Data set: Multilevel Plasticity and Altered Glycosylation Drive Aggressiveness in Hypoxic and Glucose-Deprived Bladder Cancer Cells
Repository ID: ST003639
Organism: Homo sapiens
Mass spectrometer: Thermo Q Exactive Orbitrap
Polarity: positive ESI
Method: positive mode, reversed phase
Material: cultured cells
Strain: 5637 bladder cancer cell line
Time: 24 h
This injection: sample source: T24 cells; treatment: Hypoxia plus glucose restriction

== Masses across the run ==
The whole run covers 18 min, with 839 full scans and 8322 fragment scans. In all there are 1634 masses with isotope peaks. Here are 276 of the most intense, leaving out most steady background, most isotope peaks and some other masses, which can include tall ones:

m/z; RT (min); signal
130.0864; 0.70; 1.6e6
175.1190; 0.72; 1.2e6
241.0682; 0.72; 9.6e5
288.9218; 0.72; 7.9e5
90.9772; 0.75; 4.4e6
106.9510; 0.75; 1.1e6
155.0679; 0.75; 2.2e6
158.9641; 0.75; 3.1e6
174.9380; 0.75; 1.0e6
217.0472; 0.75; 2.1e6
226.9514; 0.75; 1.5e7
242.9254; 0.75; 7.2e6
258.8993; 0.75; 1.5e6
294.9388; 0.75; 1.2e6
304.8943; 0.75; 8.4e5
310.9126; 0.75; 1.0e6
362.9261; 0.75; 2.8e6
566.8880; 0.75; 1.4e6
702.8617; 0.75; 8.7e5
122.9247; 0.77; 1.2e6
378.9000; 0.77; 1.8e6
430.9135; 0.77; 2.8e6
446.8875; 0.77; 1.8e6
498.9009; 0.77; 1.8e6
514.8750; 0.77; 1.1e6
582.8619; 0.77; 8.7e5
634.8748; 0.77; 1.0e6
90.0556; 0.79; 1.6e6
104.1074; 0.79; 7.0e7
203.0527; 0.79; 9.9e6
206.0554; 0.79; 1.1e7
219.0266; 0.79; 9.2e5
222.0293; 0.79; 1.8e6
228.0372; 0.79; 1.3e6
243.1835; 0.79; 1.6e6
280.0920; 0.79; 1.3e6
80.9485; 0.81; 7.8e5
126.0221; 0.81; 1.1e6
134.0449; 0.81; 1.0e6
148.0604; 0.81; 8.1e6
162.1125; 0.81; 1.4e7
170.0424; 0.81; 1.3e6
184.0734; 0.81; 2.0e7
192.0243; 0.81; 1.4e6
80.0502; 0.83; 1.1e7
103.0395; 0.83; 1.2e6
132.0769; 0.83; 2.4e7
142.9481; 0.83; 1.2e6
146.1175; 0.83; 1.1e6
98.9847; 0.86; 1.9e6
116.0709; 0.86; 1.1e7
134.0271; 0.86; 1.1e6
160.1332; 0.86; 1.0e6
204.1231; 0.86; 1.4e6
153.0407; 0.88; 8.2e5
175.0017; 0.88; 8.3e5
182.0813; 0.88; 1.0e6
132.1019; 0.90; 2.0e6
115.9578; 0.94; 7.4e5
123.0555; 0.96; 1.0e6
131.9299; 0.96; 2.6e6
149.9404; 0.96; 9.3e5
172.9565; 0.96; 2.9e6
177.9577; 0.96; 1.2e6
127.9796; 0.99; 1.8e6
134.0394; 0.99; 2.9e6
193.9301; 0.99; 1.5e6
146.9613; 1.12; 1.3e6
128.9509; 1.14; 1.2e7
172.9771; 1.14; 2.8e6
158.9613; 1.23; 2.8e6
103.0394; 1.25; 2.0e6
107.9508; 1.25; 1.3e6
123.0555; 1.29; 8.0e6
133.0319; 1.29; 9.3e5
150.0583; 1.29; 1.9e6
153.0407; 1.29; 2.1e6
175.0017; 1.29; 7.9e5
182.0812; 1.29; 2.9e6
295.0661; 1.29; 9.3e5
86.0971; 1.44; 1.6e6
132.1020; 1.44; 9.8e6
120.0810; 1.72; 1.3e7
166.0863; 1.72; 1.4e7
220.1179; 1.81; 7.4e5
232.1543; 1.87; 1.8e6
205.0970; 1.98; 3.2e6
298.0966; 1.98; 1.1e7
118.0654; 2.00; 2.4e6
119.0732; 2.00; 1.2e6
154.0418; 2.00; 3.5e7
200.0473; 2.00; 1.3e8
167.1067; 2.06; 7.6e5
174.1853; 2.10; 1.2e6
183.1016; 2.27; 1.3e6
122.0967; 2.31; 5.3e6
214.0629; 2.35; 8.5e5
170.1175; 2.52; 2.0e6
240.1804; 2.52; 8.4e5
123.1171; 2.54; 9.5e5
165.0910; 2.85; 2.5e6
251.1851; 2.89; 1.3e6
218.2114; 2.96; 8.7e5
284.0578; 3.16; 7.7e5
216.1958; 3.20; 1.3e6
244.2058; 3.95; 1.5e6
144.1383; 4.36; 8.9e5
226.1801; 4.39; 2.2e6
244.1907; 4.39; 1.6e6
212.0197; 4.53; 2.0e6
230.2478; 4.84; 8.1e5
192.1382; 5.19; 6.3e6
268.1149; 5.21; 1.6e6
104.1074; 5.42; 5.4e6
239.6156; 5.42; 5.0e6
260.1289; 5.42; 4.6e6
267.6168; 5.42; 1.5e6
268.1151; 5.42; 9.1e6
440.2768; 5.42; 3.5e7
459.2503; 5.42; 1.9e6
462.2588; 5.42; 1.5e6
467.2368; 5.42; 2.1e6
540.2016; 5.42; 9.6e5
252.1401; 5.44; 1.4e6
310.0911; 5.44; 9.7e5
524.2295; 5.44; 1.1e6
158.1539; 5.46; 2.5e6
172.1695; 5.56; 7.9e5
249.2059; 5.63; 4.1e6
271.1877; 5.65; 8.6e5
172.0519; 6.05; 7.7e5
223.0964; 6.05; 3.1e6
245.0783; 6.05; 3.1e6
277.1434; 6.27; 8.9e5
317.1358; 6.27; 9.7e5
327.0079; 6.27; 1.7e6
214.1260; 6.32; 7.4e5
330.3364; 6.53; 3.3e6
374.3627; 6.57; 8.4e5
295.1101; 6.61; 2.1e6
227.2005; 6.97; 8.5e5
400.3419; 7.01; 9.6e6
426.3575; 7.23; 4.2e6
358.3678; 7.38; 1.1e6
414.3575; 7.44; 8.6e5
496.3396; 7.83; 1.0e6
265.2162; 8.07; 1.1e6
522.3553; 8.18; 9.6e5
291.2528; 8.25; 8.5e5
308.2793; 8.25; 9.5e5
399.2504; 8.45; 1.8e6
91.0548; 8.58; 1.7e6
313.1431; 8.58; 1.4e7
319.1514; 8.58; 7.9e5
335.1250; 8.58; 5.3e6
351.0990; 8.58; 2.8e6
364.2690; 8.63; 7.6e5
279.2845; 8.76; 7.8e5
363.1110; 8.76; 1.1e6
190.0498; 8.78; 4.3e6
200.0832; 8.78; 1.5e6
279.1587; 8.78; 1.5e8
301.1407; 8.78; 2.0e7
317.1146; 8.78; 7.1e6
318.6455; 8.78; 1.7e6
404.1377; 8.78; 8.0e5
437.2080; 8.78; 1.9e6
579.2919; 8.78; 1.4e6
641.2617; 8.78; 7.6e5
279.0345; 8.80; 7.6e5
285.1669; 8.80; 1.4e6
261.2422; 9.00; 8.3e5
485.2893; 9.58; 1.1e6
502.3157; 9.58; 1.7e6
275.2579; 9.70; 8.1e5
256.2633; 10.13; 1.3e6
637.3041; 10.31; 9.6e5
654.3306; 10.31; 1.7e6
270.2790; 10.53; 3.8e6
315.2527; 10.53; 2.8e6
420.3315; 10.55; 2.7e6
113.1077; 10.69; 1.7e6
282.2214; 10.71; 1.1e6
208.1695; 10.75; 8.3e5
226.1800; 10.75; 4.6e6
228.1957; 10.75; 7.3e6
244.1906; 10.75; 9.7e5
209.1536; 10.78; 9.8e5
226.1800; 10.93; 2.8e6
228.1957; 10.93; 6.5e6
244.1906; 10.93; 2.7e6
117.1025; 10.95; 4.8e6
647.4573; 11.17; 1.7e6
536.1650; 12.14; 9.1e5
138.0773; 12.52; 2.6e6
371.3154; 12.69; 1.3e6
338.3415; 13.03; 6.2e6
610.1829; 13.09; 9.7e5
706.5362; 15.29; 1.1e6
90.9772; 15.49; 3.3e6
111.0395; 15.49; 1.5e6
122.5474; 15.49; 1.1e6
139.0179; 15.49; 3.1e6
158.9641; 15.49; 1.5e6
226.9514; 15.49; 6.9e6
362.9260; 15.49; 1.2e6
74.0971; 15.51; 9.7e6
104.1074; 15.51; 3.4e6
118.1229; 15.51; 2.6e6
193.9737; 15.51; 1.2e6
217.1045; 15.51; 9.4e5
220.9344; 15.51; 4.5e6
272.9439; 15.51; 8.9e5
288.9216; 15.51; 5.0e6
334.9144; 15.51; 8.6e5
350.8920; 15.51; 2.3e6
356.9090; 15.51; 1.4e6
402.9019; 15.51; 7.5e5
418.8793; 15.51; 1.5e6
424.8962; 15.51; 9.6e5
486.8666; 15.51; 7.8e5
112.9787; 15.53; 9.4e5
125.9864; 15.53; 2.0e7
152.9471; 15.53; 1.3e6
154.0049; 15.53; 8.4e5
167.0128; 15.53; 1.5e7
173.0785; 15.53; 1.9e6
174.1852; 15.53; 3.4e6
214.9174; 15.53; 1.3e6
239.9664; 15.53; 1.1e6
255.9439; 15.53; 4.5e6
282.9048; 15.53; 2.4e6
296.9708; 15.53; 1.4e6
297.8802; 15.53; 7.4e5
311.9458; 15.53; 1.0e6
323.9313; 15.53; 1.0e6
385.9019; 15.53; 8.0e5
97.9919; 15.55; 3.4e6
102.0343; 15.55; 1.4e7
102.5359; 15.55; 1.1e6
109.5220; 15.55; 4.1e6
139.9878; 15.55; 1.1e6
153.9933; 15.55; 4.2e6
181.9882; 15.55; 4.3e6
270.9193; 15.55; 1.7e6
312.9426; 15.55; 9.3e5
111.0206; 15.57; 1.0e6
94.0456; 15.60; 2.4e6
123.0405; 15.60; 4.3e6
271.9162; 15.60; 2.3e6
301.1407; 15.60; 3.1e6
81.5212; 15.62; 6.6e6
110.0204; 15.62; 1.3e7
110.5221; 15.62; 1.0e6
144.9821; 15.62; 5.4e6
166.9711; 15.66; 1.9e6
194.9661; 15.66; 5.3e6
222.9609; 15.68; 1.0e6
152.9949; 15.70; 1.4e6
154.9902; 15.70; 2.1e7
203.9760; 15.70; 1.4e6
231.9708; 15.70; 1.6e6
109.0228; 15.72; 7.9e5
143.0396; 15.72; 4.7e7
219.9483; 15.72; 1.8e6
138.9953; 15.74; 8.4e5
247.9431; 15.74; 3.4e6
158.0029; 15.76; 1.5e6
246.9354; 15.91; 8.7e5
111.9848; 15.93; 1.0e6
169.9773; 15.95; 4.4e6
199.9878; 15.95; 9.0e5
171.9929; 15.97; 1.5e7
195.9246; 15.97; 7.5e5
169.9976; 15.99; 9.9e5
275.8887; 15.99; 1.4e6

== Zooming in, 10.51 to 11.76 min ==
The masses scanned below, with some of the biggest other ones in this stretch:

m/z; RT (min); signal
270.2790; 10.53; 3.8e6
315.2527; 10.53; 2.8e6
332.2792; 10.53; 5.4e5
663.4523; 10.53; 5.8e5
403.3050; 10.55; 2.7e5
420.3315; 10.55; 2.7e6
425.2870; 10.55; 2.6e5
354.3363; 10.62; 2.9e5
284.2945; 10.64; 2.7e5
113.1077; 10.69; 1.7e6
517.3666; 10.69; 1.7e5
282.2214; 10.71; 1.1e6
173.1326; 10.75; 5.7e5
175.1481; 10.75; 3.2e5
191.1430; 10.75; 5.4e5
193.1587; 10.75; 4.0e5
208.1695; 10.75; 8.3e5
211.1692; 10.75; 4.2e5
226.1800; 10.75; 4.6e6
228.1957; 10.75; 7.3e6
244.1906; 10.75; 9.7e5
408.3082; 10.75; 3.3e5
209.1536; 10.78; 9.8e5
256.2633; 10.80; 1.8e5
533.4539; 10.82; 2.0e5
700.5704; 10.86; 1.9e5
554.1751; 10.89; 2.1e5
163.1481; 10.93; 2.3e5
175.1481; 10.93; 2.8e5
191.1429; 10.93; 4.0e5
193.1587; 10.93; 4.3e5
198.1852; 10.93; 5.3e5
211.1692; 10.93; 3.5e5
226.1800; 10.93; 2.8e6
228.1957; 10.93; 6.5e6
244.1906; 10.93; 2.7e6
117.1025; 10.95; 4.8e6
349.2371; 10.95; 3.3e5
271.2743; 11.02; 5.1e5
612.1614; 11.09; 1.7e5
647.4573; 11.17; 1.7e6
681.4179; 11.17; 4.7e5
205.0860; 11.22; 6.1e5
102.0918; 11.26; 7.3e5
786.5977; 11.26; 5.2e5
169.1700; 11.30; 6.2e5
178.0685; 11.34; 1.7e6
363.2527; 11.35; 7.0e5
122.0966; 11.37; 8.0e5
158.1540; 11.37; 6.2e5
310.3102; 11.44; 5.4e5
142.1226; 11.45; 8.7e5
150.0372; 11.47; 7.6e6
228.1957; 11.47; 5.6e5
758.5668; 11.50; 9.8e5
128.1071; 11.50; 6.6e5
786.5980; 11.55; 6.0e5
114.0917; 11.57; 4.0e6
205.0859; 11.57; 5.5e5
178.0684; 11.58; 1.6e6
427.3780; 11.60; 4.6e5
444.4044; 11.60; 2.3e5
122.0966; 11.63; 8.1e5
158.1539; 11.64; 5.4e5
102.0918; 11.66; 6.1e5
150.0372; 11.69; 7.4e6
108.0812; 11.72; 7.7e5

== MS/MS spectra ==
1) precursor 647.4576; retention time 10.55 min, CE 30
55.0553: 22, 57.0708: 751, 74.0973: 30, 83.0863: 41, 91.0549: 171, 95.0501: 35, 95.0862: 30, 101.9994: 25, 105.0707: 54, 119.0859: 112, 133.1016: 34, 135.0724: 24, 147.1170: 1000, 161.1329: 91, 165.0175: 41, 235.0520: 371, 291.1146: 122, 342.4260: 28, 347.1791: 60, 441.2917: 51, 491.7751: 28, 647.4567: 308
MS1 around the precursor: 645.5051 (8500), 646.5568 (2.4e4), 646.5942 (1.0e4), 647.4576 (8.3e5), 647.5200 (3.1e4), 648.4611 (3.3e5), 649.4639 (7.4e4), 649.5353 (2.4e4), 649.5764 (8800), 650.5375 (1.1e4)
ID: Tentatively Irgafos 168, CC(C)(C)c1ccc(OP(Oc2ccc(C(C)(C)C)cc2C(C)(C)C)Oc2ccc(C(C)(C)C)cc2C(C)(C)C)c(C(C)(C)C)c1 or a related isomer (C42H63O3P, [M+H]+).
Fragment ions: 647.4567 = precursor; 347.1791 = C20H28O3P+; 291.1146 = C16H20O3P+; 235.0520 = C12H12O3P+; 161.1329 = C12H17+; 147.1170 = C11H15+; 119.0859 = C9H11+; 105.0707 = C8H9+; 91.0549 = C7H7+; 83.0863 = C6H11+; 57.0708 = C4H9+
Chance of each structure for C42H63O3P [M+H]+: Irgafos 168, CC(C)(C)c1ccc(OP(Oc2ccc(C(C)(C)C)cc2C(C)(C)C)Oc2ccc(C(C)(C)C)cc2C(C)(C)C)c(C(C)(C)C)c1 0.30; something else 0.70

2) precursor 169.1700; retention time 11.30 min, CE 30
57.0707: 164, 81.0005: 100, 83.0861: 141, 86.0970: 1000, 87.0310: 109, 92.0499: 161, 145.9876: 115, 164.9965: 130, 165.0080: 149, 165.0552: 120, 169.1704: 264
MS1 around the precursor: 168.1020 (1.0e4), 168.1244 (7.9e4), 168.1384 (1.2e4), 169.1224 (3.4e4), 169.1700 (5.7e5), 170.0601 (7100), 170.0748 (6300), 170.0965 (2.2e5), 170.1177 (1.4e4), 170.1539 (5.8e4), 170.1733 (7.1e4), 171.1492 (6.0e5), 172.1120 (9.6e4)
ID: Composition C10H21N2+; not identified further.
Fragment ions: 169.1704 = precursor; 86.0970 = C5H12N+ loss of C5H9N; 83.0861 = C6H11+ loss of C4H10N2; 57.0707 = C4H9+ loss of C6H12N2

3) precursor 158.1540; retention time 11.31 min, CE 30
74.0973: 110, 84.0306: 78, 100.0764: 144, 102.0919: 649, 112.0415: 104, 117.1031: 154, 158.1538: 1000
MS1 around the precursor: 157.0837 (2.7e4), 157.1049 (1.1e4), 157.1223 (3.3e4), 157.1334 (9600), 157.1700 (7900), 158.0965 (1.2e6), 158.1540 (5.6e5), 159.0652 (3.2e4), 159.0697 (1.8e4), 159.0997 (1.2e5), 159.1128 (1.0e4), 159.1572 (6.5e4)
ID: Likely formula C9H19NO ([M+H]+, ion C9H20NO+).
Fragment ions: 158.1538 = precursor; 102.0919 = C5H12NO+ loss of C4H8; 100.0764 = C5H10NO+ loss of C4H10; 74.0973 = C4H12N+ loss of C5H8O
Chance of each structure for C9H19NO [M+H]+: isovaleryl diethylamide, CCN(CC)C(=O)CC(C)C 0.08; N,N-diethylpentanamide, CCCCC(=O)N(CC)CC 0.04; N-(2-methylpropyl)pentanamide, CCCCC(=O)NCC(C)C 0.03; something else 0.85

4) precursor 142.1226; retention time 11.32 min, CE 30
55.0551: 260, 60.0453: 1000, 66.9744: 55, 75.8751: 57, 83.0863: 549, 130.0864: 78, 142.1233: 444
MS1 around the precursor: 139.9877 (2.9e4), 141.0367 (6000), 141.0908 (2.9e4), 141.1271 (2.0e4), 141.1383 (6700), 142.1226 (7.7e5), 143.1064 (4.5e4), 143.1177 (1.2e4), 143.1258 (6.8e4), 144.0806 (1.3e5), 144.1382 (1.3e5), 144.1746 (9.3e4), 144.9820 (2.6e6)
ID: Likely formula C8H15NO ([M+H]+, ion C8H16NO+).
Fragment ions: 142.1233 = precursor; 83.0863 = C6H11+ loss of C2H5NO; 60.0453 = C2H6NO+ loss of C6H10; 55.0551 = C4H7+ loss of C4H9NO
Chance of each structure for C8H15NO [M+H]+: N-Cyclohexylacetamide, CC(=O)NC1CCCCC1 0.47; something else 0.53

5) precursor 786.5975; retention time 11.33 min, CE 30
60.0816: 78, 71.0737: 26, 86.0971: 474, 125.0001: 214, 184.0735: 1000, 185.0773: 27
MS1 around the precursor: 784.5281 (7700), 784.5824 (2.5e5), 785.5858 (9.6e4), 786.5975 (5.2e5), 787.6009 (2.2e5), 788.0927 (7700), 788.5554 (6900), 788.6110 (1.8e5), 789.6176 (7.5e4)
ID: Fragments are those of a phosphatidylcholine. Mass fits PC 36:2, C44H84NO8P, as [M+H]+.
Fragment ions: 184.0735 = C5H15NO4P+; 125.0001 = C2H6O4P+; 86.0971 = C5H12N+; 60.0816 = C3H10N+

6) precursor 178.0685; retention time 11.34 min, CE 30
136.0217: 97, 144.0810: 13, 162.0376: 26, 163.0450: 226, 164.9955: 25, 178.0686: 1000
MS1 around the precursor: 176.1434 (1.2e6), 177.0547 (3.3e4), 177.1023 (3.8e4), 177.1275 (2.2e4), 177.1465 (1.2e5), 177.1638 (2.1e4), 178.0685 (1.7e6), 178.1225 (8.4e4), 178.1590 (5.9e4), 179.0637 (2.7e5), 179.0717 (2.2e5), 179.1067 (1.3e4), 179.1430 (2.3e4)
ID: Likely formula C10H11NS ([M+H]+, ion C10H12NS+).
Fragment ions: 178.0686 = precursor; 163.0450 = C9H9NS+•; 162.0376 = C9H8NS+ loss of CH4; 144.0810 = C10H10N+ loss of H2S; 136.0217 = C7H6NS+ loss of C3H6
Chance of each structure for C10H11NS [M+H]+: 2-propan-2-yl-1,3-benzothiazole, CC(C)c1nc2ccccc2s1 0.07; 2-propan-2-ylthieno[2,3-b]pyridine, CC(C)c1cc2cccnc2s1 0.04; something else 0.89

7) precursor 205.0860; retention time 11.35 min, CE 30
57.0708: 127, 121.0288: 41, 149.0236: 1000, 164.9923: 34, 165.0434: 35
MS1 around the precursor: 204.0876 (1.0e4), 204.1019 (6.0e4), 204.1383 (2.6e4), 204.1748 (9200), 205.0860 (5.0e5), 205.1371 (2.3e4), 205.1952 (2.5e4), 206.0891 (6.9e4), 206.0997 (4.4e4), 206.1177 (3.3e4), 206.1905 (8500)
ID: Composition C12H13O3+; not identified further.
Fragment ions: 149.0236 = C8H5O3+ loss of C4H8; 121.0288 = C7H5O2+ loss of C5H8O; 57.0708 = C4H9+ loss of C8H4O3
Chance of each structure for C12H14O4 [M+H-H2O]+: Diethyl phthalate, CCOC(=O)c1ccccc1C(=O)OCC 0.27; Monobutyl phthalate, CCCCOC(=O)c1ccccc1C(=O)O 0.07; something else 0.66

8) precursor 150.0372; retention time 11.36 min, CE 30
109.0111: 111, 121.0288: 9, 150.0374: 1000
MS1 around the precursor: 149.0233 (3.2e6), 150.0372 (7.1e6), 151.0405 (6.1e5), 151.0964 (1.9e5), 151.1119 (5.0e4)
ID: Composition C8H8NS+; not identified further.
Fragment ions: 150.0374 = precursor; 109.0111 = C6H5S+ loss of C2H3N

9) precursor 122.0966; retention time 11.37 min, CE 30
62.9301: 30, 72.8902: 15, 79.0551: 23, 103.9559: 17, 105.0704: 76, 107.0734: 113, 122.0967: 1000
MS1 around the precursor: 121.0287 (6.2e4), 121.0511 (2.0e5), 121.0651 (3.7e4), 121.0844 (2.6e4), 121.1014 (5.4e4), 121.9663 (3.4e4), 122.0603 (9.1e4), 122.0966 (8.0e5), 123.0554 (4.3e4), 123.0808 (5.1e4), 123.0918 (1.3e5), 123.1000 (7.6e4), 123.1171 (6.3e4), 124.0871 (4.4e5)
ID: Likely formula C8H11N ([M+H]+, ion C8H12N+).
Fragment ions: 122.0967 = precursor; 107.0734 = C7H9N+•; 105.0704 = C8H9+ loss of NH3; 79.0551 = C6H7+ loss of C2H5N
Chance of each structure for C8H11N [M+H]+: 2,5-Xylidine, Cc1ccc(C)c(N)c1 0.41; 3,4-Dimethylaniline, Cc1ccc(N)cc1C 0.14; 3,5-Xylidine, Cc1cc(C)cc(N)c1 0.12; 2,4-Dimethylaniline, Cc1ccc(N)c(C)c1 0.11; something else 0.22

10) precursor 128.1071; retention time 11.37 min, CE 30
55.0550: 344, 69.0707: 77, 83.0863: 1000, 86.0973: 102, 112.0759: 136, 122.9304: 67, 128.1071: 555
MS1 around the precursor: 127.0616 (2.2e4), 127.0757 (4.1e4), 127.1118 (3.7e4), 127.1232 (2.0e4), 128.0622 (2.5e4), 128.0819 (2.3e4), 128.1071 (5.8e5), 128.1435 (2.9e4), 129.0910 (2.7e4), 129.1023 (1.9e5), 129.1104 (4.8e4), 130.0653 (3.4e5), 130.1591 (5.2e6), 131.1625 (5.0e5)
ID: Composition C7H14NO+; not identified further.
Fragment ions: 128.1071 = precursor; 112.0759 = C6H10NO+ loss of CH4; 86.0973 = C5H12N+ loss of C2H2O; 83.0863 = C6H11+ loss of CH3NO; 69.0707 = C5H9+ loss of C2H5NO; 55.0550 = C4H7+ loss of C3H7NO

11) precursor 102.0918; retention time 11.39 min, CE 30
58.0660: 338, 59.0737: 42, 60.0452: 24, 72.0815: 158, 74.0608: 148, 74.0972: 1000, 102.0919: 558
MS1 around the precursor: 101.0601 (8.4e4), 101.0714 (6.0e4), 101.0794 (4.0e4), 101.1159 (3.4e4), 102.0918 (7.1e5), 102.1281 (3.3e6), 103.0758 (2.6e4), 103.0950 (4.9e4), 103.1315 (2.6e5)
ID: Composition C5H12NO+; not identified further.
Fragment ions: 102.0919 = precursor; 74.0972 = C4H12N+ loss of CO; 74.0608 = C3H8NO+ loss of C2H4; 72.0815 = C4H10N+ loss of CH2O; 58.0660 = C3H8N+ loss of C2H4O

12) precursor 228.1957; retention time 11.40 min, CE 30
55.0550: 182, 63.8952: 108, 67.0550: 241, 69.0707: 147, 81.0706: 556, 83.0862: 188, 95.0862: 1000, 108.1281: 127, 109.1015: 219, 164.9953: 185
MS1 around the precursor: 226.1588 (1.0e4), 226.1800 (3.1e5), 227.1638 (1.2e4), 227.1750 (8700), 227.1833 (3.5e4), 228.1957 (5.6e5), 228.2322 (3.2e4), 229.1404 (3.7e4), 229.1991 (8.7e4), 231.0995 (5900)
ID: Composition C13H26NO2+; not identified further.
Fragment ions: 109.1015 = C8H13+ loss of C5H13NO2; 95.0862 = C7H11+ loss of C6H15NO2; 83.0862 = C6H11+ loss of C7H15NO2; 81.0706 = C6H9+ loss of C7H17NO2; 69.0707 = C5H9+ loss of C8H17NO2; 67.0550 = C5H7+ loss of C8H19NO2; 55.0550 = C4H7+ loss of C9H19NO2

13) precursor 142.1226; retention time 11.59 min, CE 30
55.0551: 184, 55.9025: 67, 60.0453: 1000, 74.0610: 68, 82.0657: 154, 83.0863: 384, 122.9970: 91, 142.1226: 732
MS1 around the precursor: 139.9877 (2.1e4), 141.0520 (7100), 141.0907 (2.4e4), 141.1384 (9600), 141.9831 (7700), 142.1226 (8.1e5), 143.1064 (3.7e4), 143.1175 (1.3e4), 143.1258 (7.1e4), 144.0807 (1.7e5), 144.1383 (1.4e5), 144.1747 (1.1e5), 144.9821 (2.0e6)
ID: Composition C8H16NO+; not identified further.
Fragment ions: 142.1226 = precursor; 83.0863 = C6H11+ loss of C2H5NO; 82.0657 = C5H8N+ loss of C3H8O; 74.0610 = C3H8NO+ loss of C5H8; 60.0453 = C2H6NO+ loss of C6H10; 55.0551 = C4H7+ loss of C4H9NO

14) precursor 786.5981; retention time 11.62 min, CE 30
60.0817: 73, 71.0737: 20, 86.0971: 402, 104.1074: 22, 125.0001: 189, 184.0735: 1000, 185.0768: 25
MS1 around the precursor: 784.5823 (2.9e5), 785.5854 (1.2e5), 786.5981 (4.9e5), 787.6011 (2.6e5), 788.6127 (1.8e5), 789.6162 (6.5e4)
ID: [M+H]+ of PC 36:2, C44H84NO8P (rule-based lipid annotation).
Fragment ions: 184.0735 = C5H15NO4P+; 125.0001 = C2H6O4P+; 86.0971 = C5H12N+; 60.0817 = C3H10N+

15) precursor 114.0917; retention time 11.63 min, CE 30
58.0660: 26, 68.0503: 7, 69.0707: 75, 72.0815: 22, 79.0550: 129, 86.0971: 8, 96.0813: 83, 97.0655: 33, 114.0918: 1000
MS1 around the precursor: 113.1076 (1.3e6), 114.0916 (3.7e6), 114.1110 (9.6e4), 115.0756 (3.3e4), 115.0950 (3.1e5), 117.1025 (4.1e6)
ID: Putatively Caprolactam (C6H11NO, [M+H]+): O=C1CCCCCN1 The isomer Cyclohexanone oxime (ON=C1CCCCC1) fits about as well.
Fragment ions: 114.0918 = precursor; 97.0655 = C6H9O+ loss of NH3; 96.0813 = C6H10N+ loss of H2O; 86.0971 = C5H12N+ loss of CO; 79.0550 = C6H7+ loss of H2O + NH3; 72.0815 = C4H10N+ loss of C2H2O; 69.0707 = C5H9+ loss of CH3NO; 68.0503 = C4H6N+ loss of C2H6O

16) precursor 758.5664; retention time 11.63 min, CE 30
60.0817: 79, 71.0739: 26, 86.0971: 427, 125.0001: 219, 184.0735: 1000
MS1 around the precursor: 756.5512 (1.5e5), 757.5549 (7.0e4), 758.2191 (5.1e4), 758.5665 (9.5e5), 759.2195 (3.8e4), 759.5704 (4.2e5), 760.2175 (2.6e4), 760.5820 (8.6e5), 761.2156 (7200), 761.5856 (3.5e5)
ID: Lipid: PC 34:2 (C42H80NO8P, [M+H]+). Sum composition; the individual chains are not resolved.
Fragment ions: 184.0735 = C5H15NO4P+; 125.0001 = C2H6O4P+; 86.0971 = C5H12N+; 60.0817 = C3H10N+

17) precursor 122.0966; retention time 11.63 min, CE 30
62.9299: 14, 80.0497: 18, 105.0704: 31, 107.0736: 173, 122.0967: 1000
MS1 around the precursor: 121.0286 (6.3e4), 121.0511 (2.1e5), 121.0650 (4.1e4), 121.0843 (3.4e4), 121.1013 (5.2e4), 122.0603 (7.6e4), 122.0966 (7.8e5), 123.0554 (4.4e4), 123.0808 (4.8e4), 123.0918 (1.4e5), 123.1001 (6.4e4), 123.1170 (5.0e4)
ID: Likely formula C8H11N ([M+H]+, ion C8H12N+).
Fragment ions: 122.0967 = precursor; 107.0736 = C7H9N+•; 105.0704 = C8H9+ loss of NH3; 80.0497 = C5H6N+ loss of C3H6

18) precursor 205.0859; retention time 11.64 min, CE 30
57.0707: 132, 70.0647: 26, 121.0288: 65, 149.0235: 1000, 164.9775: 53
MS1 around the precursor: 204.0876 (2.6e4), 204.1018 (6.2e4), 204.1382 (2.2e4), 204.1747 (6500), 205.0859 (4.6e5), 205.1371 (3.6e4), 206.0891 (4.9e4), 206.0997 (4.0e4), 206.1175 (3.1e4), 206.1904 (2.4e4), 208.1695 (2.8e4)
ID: Composition C12H13O3+; not identified further.
Fragment ions: 149.0235 = C8H5O3+ loss of C4H8; 121.0288 = C7H5O2+ loss of C5H8O; 57.0707 = C4H9+ loss of C8H4O3
Chance of each structure for C12H14O4 [M+H-H2O]+: Diethyl phthalate, CCOC(=O)c1ccccc1C(=O)OCC 0.27; Monobutyl phthalate, CCCCOC(=O)c1ccccc1C(=O)O 0.06; something else 0.67

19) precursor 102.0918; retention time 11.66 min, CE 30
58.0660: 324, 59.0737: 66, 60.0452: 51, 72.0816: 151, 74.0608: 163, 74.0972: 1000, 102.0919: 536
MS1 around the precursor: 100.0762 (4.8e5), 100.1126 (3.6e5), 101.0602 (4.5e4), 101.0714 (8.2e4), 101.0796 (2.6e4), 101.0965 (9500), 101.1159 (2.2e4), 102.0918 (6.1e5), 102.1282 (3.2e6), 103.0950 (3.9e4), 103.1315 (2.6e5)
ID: Composition C5H12NO+; not identified further.
Fragment ions: 102.0919 = precursor; 74.0972 = C4H12N+ loss of CO; 74.0608 = C3H8NO+ loss of C2H4; 72.0816 = C4H10N+ loss of CH2O; 60.0452 = C2H6NO+ loss of C3H6; 58.0660 = C3H8N+ loss of C2H4O

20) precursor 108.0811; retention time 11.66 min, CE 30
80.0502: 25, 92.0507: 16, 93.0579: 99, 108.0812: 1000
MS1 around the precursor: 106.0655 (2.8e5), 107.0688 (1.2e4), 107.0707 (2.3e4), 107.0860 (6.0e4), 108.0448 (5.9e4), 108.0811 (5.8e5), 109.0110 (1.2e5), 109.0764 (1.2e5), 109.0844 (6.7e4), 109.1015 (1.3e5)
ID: Composition C7H10N+; not identified further.
Fragment ions: 108.0812 = precursor; 93.0579 = C6H7N+•; 92.0507 = C6H6N+ loss of CH4; 80.0502 = C5H6N+ loss of C2H4
Chance of each structure for C7H9N [M+H]+: 3-ethylpyridine, CCc1cccnc1 0.14; 4-Methylaniline, Cc1ccc(N)cc1 0.09; 2,4-Lutidine, Cc1ccnc(C)c1 0.08; 2,6-Dimethylpyridine, Cc1cccc(C)n1 0.07; N-Methylaniline, CNc1ccccc1 0.05; something else 0.57

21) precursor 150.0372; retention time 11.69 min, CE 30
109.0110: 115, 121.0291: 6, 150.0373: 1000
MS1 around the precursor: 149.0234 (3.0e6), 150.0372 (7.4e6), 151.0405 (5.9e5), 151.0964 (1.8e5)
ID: Composition C8H8NS+; not identified further. Class: Benzothiazoles.
Fragment ions: 150.0373 = precursor; 109.0110 = C6H5S+ loss of C2H3N

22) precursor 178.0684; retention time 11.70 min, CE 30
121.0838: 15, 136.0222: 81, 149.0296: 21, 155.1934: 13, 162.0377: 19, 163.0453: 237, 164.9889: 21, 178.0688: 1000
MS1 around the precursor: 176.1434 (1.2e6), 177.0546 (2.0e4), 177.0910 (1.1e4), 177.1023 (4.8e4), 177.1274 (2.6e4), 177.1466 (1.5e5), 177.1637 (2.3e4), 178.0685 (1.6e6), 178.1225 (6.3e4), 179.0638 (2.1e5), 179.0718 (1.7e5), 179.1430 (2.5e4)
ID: Likely formula C10H11NS ([M+H]+, ion C10H12NS+).
Fragment ions: 178.0688 = precursor; 163.0453 = C9H9NS+•; 162.0377 = C9H8NS+ loss of CH4; 136.0222 = C7H6NS+ loss of C3H6
Chance of each structure for C10H11NS [M+H]+: 2-propan-2-yl-1,3-benzothiazole, CC(C)c1nc2ccccc2s1 0.07; 2-propan-2-ylthieno[2,3-b]pyridine, CC(C)c1cc2cccnc2s1 0.04; something else 0.89

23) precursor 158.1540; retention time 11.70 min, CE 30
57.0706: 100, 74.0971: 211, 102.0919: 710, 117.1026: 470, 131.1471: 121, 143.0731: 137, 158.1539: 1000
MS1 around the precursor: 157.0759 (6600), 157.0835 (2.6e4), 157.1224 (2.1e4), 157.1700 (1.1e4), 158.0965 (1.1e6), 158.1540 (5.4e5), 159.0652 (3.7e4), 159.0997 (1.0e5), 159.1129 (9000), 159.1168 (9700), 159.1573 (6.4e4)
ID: Composition C9H20NO+; not identified further.
Fragment ions: 158.1539 = precursor; 102.0919 = C5H12NO+ loss of C4H8; 74.0971 = C4H12N+ loss of C5H8O; 57.0706 = C4H9+ loss of C5H11NO

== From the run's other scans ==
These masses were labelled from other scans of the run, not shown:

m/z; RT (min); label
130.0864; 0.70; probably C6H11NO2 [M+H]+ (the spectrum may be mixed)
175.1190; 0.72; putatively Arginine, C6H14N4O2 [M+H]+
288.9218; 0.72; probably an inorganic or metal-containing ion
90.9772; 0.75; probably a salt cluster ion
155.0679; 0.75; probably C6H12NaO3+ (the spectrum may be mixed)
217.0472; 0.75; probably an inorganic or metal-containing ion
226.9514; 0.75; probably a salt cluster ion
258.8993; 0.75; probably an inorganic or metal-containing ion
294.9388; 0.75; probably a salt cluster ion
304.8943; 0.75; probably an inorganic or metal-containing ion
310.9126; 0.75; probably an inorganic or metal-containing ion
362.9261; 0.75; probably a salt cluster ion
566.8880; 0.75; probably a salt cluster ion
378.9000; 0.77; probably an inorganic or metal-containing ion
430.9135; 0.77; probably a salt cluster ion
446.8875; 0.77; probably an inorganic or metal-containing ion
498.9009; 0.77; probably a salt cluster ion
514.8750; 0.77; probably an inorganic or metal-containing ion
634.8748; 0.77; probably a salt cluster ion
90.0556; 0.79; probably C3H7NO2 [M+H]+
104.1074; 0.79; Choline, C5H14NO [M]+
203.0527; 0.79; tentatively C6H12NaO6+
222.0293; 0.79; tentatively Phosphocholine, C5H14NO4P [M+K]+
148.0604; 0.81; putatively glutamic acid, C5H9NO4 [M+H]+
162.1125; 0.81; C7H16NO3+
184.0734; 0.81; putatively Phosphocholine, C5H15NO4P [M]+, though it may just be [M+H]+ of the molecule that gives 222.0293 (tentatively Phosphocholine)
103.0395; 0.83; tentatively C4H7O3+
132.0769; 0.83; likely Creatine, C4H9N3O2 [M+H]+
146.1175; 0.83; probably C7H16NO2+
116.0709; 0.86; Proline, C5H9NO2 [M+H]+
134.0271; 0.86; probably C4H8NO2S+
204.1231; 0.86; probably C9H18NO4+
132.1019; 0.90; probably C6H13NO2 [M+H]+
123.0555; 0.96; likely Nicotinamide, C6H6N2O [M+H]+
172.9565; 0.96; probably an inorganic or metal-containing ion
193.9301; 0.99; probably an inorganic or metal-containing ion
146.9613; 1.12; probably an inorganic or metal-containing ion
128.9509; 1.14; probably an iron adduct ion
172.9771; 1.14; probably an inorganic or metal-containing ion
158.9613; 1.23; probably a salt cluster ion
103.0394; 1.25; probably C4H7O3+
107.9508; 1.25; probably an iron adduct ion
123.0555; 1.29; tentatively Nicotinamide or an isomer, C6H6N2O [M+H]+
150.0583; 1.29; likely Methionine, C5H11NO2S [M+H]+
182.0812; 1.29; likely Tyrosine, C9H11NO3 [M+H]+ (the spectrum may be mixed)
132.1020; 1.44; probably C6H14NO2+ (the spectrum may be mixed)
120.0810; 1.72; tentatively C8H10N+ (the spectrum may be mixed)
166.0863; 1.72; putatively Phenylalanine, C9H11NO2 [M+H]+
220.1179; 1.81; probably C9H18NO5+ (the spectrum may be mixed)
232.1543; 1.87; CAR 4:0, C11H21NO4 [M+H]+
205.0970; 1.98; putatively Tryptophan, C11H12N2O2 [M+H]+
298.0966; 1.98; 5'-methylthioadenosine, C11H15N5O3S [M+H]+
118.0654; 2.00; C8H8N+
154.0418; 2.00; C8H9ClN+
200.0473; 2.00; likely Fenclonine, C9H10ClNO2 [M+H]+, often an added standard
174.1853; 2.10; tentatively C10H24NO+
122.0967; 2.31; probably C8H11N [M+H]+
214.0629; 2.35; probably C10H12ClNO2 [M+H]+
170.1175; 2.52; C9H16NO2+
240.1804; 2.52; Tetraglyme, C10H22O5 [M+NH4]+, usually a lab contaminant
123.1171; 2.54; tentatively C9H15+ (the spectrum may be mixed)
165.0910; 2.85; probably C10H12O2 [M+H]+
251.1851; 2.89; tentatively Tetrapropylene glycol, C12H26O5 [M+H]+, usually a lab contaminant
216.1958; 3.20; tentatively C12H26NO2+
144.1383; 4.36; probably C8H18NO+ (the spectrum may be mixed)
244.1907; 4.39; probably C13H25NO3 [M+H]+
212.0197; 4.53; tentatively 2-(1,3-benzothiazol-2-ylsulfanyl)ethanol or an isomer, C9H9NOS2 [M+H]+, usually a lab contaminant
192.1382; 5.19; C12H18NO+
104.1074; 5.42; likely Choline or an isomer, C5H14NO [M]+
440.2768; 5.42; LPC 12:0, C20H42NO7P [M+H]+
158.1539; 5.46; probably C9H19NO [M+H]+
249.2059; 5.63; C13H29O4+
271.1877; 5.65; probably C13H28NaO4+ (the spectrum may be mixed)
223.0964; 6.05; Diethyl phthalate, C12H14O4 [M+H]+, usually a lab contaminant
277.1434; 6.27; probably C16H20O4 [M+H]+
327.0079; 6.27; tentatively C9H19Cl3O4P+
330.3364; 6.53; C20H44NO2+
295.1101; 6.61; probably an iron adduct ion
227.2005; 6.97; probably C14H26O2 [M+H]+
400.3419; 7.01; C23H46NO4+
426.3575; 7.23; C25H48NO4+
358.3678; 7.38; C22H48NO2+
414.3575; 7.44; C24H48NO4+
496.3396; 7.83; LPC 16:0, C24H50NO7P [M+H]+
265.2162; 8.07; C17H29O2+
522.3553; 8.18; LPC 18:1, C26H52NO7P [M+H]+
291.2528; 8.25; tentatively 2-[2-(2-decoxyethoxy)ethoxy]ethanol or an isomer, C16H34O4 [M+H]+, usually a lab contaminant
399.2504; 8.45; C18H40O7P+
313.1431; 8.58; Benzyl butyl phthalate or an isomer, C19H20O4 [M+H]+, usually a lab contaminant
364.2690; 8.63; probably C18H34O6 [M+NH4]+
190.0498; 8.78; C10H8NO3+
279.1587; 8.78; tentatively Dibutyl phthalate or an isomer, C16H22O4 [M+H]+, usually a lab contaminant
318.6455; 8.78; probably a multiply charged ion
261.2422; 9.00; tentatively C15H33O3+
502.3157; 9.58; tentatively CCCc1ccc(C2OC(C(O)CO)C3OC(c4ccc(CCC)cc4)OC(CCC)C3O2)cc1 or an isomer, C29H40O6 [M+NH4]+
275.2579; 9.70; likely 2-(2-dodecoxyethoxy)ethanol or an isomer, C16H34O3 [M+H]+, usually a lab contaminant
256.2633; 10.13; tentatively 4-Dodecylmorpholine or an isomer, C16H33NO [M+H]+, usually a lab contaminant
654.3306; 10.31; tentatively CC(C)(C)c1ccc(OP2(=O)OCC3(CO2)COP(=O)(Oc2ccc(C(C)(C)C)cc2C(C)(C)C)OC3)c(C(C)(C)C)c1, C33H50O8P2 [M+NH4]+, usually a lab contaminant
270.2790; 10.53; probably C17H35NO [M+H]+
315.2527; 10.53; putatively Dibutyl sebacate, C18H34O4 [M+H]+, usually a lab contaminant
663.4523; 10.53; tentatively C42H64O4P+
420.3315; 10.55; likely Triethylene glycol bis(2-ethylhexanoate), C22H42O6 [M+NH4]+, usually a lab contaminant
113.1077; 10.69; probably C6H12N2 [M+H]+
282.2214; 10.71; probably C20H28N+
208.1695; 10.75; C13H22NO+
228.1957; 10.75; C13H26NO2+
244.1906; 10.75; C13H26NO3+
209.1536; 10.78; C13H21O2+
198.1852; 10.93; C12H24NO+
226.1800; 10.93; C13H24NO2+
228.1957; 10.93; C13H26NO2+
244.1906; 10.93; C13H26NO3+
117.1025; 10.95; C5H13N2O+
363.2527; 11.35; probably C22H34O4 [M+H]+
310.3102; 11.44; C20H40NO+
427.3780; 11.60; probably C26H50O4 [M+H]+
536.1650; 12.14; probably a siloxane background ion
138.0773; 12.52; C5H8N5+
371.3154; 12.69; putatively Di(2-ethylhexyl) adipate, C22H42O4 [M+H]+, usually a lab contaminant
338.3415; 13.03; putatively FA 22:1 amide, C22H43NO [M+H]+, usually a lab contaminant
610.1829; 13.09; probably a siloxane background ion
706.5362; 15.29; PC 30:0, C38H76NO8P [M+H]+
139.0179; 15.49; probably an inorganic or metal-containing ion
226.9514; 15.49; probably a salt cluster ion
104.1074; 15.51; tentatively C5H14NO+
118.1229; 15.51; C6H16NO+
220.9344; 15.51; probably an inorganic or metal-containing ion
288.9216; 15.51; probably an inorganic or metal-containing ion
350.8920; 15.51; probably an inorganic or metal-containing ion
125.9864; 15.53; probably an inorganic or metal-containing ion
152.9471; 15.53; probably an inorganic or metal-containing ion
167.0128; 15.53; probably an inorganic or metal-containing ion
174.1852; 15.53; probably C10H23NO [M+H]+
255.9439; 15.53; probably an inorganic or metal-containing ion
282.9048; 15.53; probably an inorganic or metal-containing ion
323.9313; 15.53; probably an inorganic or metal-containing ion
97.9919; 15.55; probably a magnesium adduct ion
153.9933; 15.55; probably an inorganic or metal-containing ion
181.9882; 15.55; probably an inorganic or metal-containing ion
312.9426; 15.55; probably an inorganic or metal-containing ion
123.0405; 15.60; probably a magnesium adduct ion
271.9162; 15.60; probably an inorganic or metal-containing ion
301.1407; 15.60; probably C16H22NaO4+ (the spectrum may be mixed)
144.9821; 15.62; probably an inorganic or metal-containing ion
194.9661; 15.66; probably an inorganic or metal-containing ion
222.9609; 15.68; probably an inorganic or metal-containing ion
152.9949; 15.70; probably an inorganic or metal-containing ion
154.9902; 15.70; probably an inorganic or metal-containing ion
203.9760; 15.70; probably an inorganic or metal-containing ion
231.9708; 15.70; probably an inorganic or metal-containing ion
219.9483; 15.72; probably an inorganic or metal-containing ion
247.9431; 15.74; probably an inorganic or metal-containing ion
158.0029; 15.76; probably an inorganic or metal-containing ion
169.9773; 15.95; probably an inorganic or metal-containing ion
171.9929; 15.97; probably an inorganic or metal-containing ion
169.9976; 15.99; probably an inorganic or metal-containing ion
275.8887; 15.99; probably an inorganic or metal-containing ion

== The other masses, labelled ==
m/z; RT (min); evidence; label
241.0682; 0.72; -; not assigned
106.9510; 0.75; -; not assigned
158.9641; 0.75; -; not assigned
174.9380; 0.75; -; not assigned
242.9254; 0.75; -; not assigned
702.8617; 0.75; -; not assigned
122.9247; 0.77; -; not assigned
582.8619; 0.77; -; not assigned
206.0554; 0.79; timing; probably [M+Na]+ of the molecule that gives 222.0293 (tentatively Phosphocholine)
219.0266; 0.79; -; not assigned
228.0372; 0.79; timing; probably [M+2Na-H]+ of the molecule that gives 222.0293 (tentatively Phosphocholine)
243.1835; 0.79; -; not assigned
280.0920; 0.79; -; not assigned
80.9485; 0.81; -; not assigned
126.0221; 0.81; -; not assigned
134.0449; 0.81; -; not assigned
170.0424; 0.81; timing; probably [M+Na]+ of the molecule that gives 148.0604 (putatively glutamic acid)
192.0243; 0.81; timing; probably [M+2Na-H]+ of the molecule that gives 148.0604 (putatively glutamic acid)
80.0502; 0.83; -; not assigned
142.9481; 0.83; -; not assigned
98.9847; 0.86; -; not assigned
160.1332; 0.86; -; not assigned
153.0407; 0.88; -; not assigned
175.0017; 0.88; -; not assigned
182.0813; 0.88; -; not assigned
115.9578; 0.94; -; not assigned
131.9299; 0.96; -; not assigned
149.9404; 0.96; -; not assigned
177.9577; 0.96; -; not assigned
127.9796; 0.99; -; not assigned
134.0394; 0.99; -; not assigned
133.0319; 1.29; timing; probably [M+H-NH3]+ of the molecule that gives 150.0583 (likely Methionine)
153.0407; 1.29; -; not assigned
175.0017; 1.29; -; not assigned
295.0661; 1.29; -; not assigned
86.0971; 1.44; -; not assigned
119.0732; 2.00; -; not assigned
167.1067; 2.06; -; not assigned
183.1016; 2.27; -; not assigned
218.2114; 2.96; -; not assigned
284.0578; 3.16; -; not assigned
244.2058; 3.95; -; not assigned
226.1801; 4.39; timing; probably [M+H-H2O]+ of the molecule that gives 244.1907 (C13H25NO3)
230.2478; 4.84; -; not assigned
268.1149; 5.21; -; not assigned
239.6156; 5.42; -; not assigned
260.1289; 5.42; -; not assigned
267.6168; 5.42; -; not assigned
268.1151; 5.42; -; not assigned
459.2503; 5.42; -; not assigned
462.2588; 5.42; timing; probably [M+Na]+ of the molecule that gives 440.2768 (LPC 12:0)
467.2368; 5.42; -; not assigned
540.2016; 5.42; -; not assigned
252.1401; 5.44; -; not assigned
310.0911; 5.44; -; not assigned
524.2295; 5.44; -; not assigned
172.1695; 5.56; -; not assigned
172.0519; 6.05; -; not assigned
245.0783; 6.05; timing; probably [M+Na]+ of the molecule that gives 223.0964 (Diethyl phthalate), usually a lab contaminant
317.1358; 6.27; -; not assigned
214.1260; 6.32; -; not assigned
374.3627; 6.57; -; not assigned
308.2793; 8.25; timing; probably [M+NH4]+ of the molecule that gives 291.2528 (tentatively 2-[2-(2-decoxyethoxy)ethoxy]ethanol or an isomer), usually a lab contaminant
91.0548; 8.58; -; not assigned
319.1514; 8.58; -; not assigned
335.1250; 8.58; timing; probably [M+Na]+ of the molecule that gives 313.1431 (Benzyl butyl phthalate or an isomer), usually a lab contaminant
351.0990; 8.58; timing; probably [M+K]+ of the molecule that gives 313.1431 (Benzyl butyl phthalate or an isomer), usually a lab contaminant
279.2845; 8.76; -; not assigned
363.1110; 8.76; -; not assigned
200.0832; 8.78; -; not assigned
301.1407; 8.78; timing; probably [M+Na]+ of the molecule that gives 279.1587 (tentatively Dibutyl phthalate or an isomer), usually a lab contaminant
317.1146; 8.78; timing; probably [M+K]+ of the molecule that gives 279.1587 (tentatively Dibutyl phthalate or an isomer), usually a lab contaminant
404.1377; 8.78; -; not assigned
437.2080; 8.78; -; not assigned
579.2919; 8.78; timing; probably [2M+Na]+ of the molecule that gives 279.1587 (tentatively Dibutyl phthalate or an isomer), usually a lab contaminant
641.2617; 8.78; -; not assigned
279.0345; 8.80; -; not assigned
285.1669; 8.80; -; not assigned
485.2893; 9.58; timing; probably [M+H]+ of the molecule that gives 502.3157 (C29H40O6)
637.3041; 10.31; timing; probably [M+H]+ of the molecule that gives 654.3306 (C33H50O8P2), usually a lab contaminant
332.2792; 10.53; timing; probably [M+NH4]+ of the molecule that gives 315.2527 (putatively Dibutyl sebacate), usually a lab contaminant
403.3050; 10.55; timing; probably [M+H]+ of the molecule that gives 420.3315 (likely Triethylene glycol bis(2-ethylhexanoate)), usually a lab contaminant
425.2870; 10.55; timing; probably [M+Na]+ of the molecule that gives 420.3315 (likely Triethylene glycol bis(2-ethylhexanoate)), usually a lab contaminant
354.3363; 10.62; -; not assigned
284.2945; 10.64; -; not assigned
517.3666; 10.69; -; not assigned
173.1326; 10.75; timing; probably [M+H-2H2O]+ of the molecule that gives 209.1536 (C13H20O2)
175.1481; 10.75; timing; probably [M+H-2H2O]+ of the molecule that gives 228.1957 (C13H22O2)
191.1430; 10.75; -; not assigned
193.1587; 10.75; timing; probably [M+H-H2O]+ of the molecule that gives 228.1957 (C13H22O2)
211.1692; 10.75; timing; probably [M+H]+ of the molecule that gives 228.1957 (C13H22O2)
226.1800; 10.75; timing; probably [M+NH4]+ of the molecule that gives 209.1536 (C13H20O2)
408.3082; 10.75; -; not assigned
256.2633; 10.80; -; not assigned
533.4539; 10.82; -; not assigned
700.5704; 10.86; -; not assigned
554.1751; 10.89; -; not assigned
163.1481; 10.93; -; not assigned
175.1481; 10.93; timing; probably [M+H-2H2O]+ of the molecule that gives 228.1957 (C13H22O2)
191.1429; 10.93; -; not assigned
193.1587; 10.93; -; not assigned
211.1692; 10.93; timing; probably [M+H]+ of the molecule that gives 228.1957 (C13H22O2)
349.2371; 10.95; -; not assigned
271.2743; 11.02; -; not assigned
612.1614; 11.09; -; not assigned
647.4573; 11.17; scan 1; tentatively Irgafos 168 or an isomer, C42H63O3P [M+H]+, usually a lab contaminant
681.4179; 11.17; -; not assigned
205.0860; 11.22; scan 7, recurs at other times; C12H13O3+ (perhaps background, or a peak's tail)
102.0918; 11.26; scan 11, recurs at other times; C5H12NO+ (perhaps background, or a peak's tail)
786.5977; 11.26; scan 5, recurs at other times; PC 36:2, C44H84NO8P [M+H]+ (perhaps background, or a peak's tail)
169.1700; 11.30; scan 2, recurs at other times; C10H21N2+ (perhaps background, or a peak's tail)
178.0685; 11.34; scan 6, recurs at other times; probably C10H11NS [M+H]+ (perhaps background, or a peak's tail)
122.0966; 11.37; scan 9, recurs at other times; probably C8H11N [M+H]+ (perhaps background, or a peak's tail)
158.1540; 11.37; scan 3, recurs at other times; probably C9H19NO [M+H]+ (perhaps background, or a peak's tail)
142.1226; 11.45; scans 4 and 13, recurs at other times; probably C8H15NO [M+H]+ (perhaps background, or a peak's tail)
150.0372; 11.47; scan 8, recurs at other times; C8H8NS+ (perhaps background, or a peak's tail)
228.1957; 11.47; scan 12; C13H26NO2+
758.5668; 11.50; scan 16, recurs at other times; PC 34:2, C42H80NO8P [M+H]+ (perhaps background, or a peak's tail)
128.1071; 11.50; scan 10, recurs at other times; C7H14NO+ (perhaps background, or a peak's tail)
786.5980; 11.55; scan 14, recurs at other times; PC 36:2, C44H84NO8P [M+H]+ (perhaps background, or a peak's tail)
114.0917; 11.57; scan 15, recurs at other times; putatively Caprolactam or an isomer, C6H11NO [M+H]+, usually a lab contaminant (perhaps background, or a peak's tail)
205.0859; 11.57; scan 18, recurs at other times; C12H13O3+ (perhaps background, or a peak's tail)
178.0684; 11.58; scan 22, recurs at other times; probably C10H11NS [M+H]+ (perhaps background, or a peak's tail)
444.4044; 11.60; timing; probably [M+NH4]+ of the molecule that gives 427.3780 (C26H50O4)
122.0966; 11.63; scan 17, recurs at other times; probably C8H11N [M+H]+ (perhaps background, or a peak's tail)
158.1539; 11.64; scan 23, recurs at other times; C9H20NO+ (perhaps background, or a peak's tail)
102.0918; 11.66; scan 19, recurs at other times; C5H12NO+ (perhaps background, or a peak's tail)
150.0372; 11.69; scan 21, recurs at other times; C8H8NS+ (perhaps background, or a peak's tail)
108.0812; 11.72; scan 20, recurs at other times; C7H10N+ (perhaps background, or a peak's tail)
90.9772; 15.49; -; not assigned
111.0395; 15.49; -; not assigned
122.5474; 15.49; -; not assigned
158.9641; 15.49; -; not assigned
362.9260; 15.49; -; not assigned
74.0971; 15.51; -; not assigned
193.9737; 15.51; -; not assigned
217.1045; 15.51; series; probably a PEG-type polymer or detergent, one of a series 44.026 Da apart in neutral mass
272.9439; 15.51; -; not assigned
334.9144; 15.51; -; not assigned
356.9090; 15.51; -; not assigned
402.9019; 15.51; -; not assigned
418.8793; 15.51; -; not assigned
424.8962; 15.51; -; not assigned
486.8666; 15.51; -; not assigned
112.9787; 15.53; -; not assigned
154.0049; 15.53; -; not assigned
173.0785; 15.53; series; probably a PEG-type polymer or detergent, one of a series 44.026 Da apart in neutral mass
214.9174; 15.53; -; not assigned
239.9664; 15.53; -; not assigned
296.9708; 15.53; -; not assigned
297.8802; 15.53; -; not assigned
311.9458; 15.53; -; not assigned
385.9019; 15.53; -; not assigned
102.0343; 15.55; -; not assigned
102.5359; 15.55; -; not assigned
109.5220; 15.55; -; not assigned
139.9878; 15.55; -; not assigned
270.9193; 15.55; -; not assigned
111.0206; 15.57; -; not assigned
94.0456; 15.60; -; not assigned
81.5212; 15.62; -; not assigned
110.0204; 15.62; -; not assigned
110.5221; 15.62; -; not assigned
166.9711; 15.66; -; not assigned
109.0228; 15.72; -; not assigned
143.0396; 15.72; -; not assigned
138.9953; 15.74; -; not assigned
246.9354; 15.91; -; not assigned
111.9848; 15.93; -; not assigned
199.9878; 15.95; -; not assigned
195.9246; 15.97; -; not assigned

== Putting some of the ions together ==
- At 0.79 min, 3 masses probably come from one molecule, tentatively Phosphocholine (C5H14NO4P): 222.0293 [M+K]+, 206.0554 [M+Na]+ and 228.0372 [M+2Na-H]+.
- At 0.81 min, 3 masses probably come from one molecule, putatively glutamic acid (C5H9NO4): 148.0604 [M+H]+, 170.0424 [M+Na]+ and 192.0243 [M+2Na-H]+.
- At 1.29 min, 2 masses probably come from one molecule, likely Methionine (C5H11NO2S): 150.0583 [M+H]+ and 133.0319 [M+H-NH3]+.
- At 4.39 min, 2 masses probably come from one molecule, C13H25NO3: 244.1907 [M+H]+ and 226.1801 [M+H-H2O]+.
- At 5.42 min, 2 masses probably come from one molecule, LPC 12:0 (C20H42NO7P): 440.2768 [M+H]+ and 462.2588 [M+Na]+.
- At 6.05 min, 2 masses probably come from one molecule, Diethyl phthalate (C12H14O4), usually a lab contaminant: 223.0964 [M+H]+ and 245.0783 [M+Na]+.
- At 8.25 min, 2 masses probably come from one molecule, tentatively 2-[2-(2-decoxyethoxy)ethoxy]ethanol or an isomer (C16H34O4), usually a lab contaminant: 291.2528 [M+H]+ and 308.2793 [M+NH4]+.
- At 8.58 min, 3 masses probably come from one molecule, Benzyl butyl phthalate or an isomer (C19H20O4), usually a lab contaminant: 313.1431 [M+H]+, 335.1250 [M+Na]+ and 351.0990 [M+K]+.
- At 8.78 min, 4 masses probably come from one molecule, tentatively Dibutyl phthalate or an isomer (C16H22O4), usually a lab contaminant: 279.1587 [M+H]+, 301.1407 [M+Na]+, 317.1146 [M+K]+ and 579.2919 [2M+Na]+.
- At 9.58 min, 2 masses probably come from one molecule, tentatively CCCc1ccc(C2OC(C(O)CO)C3OC(c4ccc(CCC)cc4)OC(CCC)C3O2)cc1 or an isomer (C29H40O6): 502.3157 [M+NH4]+ and 485.2893 [M+H]+.
- At 10.31 min, 2 masses probably come from one molecule, tentatively CC(C)(C)c1ccc(OP2(=O)OCC3(CO2)COP(=O)(Oc2ccc(C(C)(C)C)cc2C(C)(C)C)OC3)c(C(C)(C)C)c1 (C33H50O8P2), usually a lab contaminant: 654.3306 [M+NH4]+ and 637.3041 [M+H]+.
- At 10.53 min, 2 masses probably come from one molecule, putatively Dibutyl sebacate (C18H34O4), usually a lab contaminant: 315.2527 [M+H]+ and 332.2792 [M+NH4]+.
- At 10.55 min, 3 masses probably come from one molecule, likely Triethylene glycol bis(2-ethylhexanoate) (C22H42O6), usually a lab contaminant: 420.3315 [M+NH4]+, 403.3050 [M+H]+ and 425.2870 [M+Na]+.
- At 10.75 min, 4 masses probably come from one molecule, C13H22O2: 228.1957 [M+NH4]+, 211.1692 [M+H]+, 193.1587 [M+H-H2O]+ and 175.1481 [M+H-2H2O]+.
- At 10.78 min, 3 masses probably come from one molecule, C13H20O2: 209.1536 [M+H]+, 226.1800 [M+NH4]+ and 173.1326 [M+H-2H2O]+.
- At 10.93 min, 3 masses probably come from one molecule, C13H22O2: 228.1957 [M+NH4]+, 211.1692 [M+H]+ and 175.1481 [M+H-2H2O]+.
- At 11.60 min, 2 masses probably come from one molecule, C26H50O4: 427.3780 [M+H]+ and 444.4044 [M+NH4]+.